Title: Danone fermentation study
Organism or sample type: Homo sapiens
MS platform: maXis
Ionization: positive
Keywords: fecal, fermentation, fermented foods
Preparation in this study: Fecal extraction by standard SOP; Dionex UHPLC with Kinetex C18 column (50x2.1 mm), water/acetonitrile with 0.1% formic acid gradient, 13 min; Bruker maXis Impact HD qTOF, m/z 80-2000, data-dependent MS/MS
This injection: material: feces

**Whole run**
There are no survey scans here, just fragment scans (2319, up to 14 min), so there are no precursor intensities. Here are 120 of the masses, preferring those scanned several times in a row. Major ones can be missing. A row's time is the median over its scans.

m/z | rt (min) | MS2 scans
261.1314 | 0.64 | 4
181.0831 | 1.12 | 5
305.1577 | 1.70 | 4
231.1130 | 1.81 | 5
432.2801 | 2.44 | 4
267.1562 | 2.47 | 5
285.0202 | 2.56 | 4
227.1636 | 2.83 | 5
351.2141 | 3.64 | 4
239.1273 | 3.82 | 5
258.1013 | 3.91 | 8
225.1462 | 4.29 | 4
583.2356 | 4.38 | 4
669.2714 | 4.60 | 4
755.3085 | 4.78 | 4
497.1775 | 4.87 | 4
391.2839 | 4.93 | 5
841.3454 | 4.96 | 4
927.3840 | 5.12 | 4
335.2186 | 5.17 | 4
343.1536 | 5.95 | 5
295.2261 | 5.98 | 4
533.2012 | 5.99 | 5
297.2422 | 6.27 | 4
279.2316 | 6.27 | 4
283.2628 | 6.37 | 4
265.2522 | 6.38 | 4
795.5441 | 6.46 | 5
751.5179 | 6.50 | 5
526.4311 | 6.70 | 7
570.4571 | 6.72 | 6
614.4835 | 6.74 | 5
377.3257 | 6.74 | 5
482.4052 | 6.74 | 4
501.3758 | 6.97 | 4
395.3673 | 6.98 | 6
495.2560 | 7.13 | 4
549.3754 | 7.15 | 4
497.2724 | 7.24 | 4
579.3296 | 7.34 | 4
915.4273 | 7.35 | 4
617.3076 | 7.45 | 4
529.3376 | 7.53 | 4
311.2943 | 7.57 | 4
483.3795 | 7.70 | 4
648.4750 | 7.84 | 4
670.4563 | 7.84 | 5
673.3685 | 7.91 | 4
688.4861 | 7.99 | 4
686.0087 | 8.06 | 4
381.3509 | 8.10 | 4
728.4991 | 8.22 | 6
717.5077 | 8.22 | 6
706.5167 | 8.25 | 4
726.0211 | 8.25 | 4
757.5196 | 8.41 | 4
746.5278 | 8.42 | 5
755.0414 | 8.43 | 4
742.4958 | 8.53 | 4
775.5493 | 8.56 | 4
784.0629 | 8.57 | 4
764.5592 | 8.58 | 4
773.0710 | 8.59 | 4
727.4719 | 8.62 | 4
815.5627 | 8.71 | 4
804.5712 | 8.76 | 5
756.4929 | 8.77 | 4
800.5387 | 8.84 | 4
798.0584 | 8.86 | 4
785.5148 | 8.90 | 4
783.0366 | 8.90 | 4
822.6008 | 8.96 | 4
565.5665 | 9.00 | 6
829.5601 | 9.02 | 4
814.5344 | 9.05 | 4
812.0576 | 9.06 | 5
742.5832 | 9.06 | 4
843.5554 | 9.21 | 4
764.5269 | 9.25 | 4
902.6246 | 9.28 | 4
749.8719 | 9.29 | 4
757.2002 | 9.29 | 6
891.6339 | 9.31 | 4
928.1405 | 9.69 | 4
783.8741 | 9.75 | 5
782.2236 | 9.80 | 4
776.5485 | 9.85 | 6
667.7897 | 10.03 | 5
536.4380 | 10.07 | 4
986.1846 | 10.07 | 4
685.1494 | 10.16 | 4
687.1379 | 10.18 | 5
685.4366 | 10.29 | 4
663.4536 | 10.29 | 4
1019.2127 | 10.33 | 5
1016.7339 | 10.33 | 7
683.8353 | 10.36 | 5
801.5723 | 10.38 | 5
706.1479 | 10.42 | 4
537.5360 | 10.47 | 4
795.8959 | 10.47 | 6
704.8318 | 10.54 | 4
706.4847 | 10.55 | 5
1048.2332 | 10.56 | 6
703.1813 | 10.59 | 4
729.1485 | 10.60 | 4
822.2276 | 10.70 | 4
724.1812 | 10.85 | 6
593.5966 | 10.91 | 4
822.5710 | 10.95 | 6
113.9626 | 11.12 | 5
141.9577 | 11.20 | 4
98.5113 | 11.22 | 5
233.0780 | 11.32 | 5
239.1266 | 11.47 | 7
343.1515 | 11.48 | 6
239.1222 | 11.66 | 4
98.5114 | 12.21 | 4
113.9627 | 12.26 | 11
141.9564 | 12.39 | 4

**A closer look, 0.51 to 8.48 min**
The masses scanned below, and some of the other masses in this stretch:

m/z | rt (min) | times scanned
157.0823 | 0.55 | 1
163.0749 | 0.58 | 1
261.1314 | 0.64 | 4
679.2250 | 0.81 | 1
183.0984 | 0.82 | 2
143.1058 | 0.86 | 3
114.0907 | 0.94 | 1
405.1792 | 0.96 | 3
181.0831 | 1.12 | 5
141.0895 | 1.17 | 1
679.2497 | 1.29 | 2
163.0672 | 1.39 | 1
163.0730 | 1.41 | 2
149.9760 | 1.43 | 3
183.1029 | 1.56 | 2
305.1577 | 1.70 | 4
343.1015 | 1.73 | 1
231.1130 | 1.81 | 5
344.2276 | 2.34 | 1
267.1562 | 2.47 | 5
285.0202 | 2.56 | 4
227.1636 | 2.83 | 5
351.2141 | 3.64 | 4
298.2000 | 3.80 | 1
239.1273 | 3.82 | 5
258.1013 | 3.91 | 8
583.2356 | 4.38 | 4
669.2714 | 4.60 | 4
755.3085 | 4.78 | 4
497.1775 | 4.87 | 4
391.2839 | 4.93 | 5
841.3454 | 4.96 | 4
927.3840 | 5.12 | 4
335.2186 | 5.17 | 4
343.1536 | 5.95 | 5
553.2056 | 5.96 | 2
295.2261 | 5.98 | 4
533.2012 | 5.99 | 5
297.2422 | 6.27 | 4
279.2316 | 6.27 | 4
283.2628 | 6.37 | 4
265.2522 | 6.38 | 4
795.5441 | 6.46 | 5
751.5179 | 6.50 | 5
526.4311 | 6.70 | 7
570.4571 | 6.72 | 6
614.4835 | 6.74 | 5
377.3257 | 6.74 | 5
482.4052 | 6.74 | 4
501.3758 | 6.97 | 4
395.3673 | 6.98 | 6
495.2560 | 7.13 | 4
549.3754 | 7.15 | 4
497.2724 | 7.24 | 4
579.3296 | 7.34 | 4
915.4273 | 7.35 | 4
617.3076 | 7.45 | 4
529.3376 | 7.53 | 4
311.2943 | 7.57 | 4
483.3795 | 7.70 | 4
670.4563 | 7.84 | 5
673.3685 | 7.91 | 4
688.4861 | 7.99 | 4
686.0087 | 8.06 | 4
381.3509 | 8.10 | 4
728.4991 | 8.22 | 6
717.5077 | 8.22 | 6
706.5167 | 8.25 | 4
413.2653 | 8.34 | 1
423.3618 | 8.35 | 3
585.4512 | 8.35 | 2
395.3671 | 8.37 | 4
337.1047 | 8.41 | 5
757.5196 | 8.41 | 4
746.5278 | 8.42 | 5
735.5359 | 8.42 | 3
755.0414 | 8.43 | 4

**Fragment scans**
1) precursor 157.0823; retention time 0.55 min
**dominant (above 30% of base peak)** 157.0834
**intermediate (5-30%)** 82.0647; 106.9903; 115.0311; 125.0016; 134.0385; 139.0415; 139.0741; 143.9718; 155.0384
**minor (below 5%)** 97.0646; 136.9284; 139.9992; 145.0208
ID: Small ions: 82.0647 C5H8N+.

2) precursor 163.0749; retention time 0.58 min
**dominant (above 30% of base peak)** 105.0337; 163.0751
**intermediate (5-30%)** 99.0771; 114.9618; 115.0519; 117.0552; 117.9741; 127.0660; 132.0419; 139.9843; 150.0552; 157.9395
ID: Composition C10H11O2+; not identified further. A better scan would help confirm this.

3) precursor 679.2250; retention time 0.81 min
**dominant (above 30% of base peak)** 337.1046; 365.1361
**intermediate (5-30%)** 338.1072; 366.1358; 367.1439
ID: Ranked ion formulas (unconfirmed): C36H36N2NaO10+, score 0.17.

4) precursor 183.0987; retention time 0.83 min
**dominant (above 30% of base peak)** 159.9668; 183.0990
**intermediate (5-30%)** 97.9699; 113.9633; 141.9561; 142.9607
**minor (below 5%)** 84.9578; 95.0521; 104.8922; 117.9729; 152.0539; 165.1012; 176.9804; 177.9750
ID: Likely inorganic or metal-containing ion. Confidence 0.80.

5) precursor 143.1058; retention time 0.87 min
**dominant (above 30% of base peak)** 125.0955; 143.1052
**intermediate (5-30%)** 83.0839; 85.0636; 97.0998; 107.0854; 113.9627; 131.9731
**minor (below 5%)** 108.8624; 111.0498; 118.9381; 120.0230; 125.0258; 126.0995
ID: Neutral losses: H2O to 125.0955, CH2O2 to 97.0998, C2H4O2 to 83.0839. Small ions: 125.0955 C8H13O+, 97.0998 C7H13+.

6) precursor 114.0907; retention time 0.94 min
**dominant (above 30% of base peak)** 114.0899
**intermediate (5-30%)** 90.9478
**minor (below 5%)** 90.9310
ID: Likely inorganic or metal-containing ion. A better scan would help confirm this. Confidence 0.78.

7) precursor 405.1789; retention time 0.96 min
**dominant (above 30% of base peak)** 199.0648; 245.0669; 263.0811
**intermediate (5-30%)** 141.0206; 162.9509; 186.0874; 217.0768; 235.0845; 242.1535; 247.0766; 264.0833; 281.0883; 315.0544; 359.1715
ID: Ion formula probably C24H25N2O4+. A better scan would help confirm this.

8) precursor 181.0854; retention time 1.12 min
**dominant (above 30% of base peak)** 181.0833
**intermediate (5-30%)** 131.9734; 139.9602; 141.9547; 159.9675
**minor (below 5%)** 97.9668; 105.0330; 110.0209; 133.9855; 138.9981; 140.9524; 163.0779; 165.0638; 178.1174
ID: Ion formula probably C10H13O3+. A better scan would help confirm this.

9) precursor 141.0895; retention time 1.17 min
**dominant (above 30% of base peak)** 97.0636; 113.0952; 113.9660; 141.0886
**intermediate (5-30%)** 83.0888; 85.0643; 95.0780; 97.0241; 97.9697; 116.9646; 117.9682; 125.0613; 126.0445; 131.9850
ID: Small ions: 113.0952 C7H13O+, 85.0643 C5H9O+.

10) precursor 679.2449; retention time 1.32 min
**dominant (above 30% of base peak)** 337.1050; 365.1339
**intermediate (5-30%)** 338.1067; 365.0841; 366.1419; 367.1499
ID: Ion formula probably C35H35N8O5S+. A better scan would help confirm this. Confidence 0.73.
Possible structures for C35H34N8O5S [M+H]+ (probability): [C-]#[N+]C(=Cc1cc2c(s1)-c1ccc(N(C)CCOC(=O)NCc3ccc(COc4nc(N)nc5nc[nH]c45)cc3)cc1C2(C)C)C(=O)OC, p=19% | COC(=O)C(C#N)=Cc1cc2c(s1)-c1ccc(N(C)CCOC(=O)NCc3ccc(COc4nc(N)nc5nc[nH]c45)cc3)cc1C2(C)C, p=11% | none of these, p=70%
Annotated peaks: 366.1419 C20H20N3O4+

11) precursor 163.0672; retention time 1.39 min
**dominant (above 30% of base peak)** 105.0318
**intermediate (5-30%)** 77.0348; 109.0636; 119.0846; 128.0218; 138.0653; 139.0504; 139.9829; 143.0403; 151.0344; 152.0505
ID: Unassigned.

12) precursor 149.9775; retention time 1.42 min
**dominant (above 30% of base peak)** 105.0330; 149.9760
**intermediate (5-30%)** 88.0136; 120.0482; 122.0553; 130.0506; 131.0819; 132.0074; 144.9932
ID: Ion formula probably C4H5ClNOS+.

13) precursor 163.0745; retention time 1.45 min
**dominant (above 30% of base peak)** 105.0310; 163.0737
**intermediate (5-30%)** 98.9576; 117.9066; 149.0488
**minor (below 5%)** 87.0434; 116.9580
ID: Ion formula probably C10H11O2+. A better scan would help confirm this.

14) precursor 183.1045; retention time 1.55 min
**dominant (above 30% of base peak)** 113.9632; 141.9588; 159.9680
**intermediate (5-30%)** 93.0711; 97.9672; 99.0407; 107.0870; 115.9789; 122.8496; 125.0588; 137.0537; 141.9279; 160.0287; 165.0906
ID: Unknown.

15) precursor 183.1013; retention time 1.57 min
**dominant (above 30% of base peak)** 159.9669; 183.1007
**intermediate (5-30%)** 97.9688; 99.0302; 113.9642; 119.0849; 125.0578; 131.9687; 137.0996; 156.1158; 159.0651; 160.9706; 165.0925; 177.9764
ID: Ion formula probably C10H15O3+.

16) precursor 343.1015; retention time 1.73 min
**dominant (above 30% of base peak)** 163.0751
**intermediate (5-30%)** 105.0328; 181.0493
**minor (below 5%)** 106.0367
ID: Ion formula probably C15H19O9+. This ion alone may not settle the call. Confidence 0.60.
Annotated peaks: 105.0328 C7H5O+ | 163.0751 C10H11O2+

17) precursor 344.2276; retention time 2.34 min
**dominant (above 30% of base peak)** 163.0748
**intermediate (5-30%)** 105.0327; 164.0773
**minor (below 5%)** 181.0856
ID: [M+NH4]+ of C14H30O8, probably heptaethylene glycol, OCCOCCOCCOCCOCCOCCOCCO. A better scan would help confirm this. Confidence 0.90.
Possible structures for C14H30O8 [M+NH4]+ (probability): heptaethylene glycol, OCCOCCOCCOCCOCCOCCOCCO, p=90% | none of these, p=10%
Annotated peaks: 105.0327 C7H5O+ | 163.0748 C10H11O2+

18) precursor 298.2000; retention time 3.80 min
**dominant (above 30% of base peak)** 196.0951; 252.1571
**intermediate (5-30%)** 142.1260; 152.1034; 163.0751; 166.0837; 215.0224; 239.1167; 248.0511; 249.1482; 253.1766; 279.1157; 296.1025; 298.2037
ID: Ion formula probably C16H28NO4+. A better scan would help confirm this. Confidence 0.89.
Annotated peaks: 163.0751 C10H11O2+ | 196.0951 C10H14NO3+ | 252.1571 C14H22NO3+ loss of C2H6O

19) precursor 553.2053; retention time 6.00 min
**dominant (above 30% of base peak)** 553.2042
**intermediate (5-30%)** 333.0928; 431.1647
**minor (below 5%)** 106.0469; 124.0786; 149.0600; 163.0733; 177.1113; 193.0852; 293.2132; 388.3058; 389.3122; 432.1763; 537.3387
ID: Unassigned.

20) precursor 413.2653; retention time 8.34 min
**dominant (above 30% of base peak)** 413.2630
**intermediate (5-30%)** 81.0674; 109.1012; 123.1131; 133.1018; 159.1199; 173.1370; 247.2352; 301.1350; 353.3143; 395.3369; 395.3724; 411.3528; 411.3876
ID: Ion formula probably C24H38NaO4+.

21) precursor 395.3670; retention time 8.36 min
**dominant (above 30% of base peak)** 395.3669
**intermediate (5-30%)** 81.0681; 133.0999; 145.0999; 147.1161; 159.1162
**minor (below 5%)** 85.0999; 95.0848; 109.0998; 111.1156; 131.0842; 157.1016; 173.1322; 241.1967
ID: Ranked ion formulas (unconfirmed): C29H47+, score 0.76. If C29H47+: peaks explained: 159.1162 C12H15+, 147.1161 C11H15+, 145.0999 C11H13+, 133.0999 C10H13+, 131.0842 C10H11+, 111.1156 C8H15+, 109.0998 C8H13+, 95.0848 C7H11+, 85.0999 C6H13+.

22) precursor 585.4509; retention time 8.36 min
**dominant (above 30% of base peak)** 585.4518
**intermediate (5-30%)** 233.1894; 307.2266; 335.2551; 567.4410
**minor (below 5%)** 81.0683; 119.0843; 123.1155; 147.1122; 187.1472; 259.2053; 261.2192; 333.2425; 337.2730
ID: Small ions: 147.1122 C6H15N2O2+, 123.1155 C9H15+, 119.0843 C9H11+.

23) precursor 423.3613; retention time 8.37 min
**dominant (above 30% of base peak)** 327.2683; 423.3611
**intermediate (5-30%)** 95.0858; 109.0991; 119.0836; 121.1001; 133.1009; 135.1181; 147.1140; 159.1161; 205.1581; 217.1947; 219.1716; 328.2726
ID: Composition C30H47O+; not identified further. A better scan would help confirm this.

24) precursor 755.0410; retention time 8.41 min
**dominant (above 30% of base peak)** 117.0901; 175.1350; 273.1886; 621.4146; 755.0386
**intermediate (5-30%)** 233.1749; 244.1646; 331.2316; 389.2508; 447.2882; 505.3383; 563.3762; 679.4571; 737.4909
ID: Small ions: 117.0901 C6H13O2+.

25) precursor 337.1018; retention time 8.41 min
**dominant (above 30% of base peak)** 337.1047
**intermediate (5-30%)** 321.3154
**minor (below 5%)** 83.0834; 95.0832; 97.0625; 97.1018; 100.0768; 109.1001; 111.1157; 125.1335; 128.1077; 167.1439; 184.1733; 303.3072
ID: Small ions: 111.1157 C8H15+, 109.1001 C8H13+.

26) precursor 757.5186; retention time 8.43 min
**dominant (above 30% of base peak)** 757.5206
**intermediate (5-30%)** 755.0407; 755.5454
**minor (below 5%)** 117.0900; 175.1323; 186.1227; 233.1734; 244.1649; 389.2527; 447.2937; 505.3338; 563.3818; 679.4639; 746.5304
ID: Small ions: 117.0900 C6H13O2+.

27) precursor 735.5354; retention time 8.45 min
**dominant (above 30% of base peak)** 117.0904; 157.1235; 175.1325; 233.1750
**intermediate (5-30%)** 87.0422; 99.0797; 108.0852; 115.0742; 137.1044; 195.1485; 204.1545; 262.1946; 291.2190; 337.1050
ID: Small ions: 117.0904 C6H13O2+, 115.0742 C6H11O2+, 99.0797 C6H11O+.

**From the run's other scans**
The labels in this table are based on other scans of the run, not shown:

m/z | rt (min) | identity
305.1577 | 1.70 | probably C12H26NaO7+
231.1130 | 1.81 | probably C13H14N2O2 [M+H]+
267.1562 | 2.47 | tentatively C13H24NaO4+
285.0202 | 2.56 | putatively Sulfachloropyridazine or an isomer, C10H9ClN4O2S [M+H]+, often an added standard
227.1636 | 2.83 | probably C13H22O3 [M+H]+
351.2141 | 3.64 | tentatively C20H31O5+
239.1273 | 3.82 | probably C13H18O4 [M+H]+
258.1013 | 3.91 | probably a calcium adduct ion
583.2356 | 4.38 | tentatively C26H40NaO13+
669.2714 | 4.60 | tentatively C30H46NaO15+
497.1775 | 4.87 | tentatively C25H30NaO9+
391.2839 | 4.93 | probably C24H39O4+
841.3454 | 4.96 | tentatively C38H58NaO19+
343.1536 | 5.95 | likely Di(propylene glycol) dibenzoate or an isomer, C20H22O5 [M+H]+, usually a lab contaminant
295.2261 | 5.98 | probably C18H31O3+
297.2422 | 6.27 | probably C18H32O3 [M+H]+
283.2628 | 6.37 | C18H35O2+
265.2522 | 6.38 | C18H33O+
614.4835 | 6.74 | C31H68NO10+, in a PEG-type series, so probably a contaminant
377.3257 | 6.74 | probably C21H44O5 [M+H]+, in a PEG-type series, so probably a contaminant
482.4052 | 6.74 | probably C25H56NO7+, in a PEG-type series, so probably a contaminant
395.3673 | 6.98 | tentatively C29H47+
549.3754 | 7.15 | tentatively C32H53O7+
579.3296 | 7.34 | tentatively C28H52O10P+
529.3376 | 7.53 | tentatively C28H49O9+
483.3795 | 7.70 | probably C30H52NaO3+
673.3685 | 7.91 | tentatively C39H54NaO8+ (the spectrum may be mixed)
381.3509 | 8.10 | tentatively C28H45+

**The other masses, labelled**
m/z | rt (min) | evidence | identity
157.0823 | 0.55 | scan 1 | unknown
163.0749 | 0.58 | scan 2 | probably C10H11O2+
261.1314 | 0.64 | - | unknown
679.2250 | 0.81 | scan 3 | unknown
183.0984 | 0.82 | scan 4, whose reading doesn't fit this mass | unknown
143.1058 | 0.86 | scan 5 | unknown
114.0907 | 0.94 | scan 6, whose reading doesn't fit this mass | unknown
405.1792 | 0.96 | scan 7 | tentatively C24H25N2O4+
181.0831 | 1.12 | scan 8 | tentatively C10H13O3+
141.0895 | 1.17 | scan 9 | unknown
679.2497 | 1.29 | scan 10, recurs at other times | tentatively C35H35N8O5S+ (perhaps background, or a peak's tail)
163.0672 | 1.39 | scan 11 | unknown
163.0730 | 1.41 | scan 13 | tentatively C10H11O2+
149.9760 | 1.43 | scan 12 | tentatively C4H5ClNOS+
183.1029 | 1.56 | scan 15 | tentatively C10H15O3+
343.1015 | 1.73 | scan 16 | tentatively C15H19O9+
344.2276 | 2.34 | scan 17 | likely heptaethylene glycol, C14H30O8 [M+NH4]+, usually a lab contaminant
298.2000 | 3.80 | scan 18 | tentatively C16H28NO4+
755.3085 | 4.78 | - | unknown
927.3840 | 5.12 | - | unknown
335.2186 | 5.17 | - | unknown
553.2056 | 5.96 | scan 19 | unknown
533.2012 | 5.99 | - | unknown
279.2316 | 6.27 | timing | probably [M+H-H2O]+ of the molecule that gives 297.2422 (C18H32O3)
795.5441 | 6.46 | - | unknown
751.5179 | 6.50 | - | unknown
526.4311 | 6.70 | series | probably an ethoxylated polymer, in a series 44.026 Da apart in neutral mass
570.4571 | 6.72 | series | probably an ethoxylated polymer, in a series 44.026 Da apart in neutral mass
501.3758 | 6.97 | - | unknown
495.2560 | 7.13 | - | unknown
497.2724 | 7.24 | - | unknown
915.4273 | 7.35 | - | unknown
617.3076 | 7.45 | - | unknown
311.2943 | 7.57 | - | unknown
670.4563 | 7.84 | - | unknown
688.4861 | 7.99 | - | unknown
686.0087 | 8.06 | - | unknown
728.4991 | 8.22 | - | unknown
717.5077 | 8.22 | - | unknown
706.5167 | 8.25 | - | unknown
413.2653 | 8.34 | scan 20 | tentatively C24H38NaO4+
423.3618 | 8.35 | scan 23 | probably C30H47O+
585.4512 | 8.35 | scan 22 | unknown
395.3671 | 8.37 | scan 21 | unknown
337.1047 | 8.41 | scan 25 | unknown
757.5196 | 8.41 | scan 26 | unknown
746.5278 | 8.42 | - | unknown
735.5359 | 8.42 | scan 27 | unknown
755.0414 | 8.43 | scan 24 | unknown

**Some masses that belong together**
- At 6.27 min, 2 masses probably come from one molecule, C18H32O3: 297.2422 [M+H]+ and 279.2316 [M+H-H2O]+.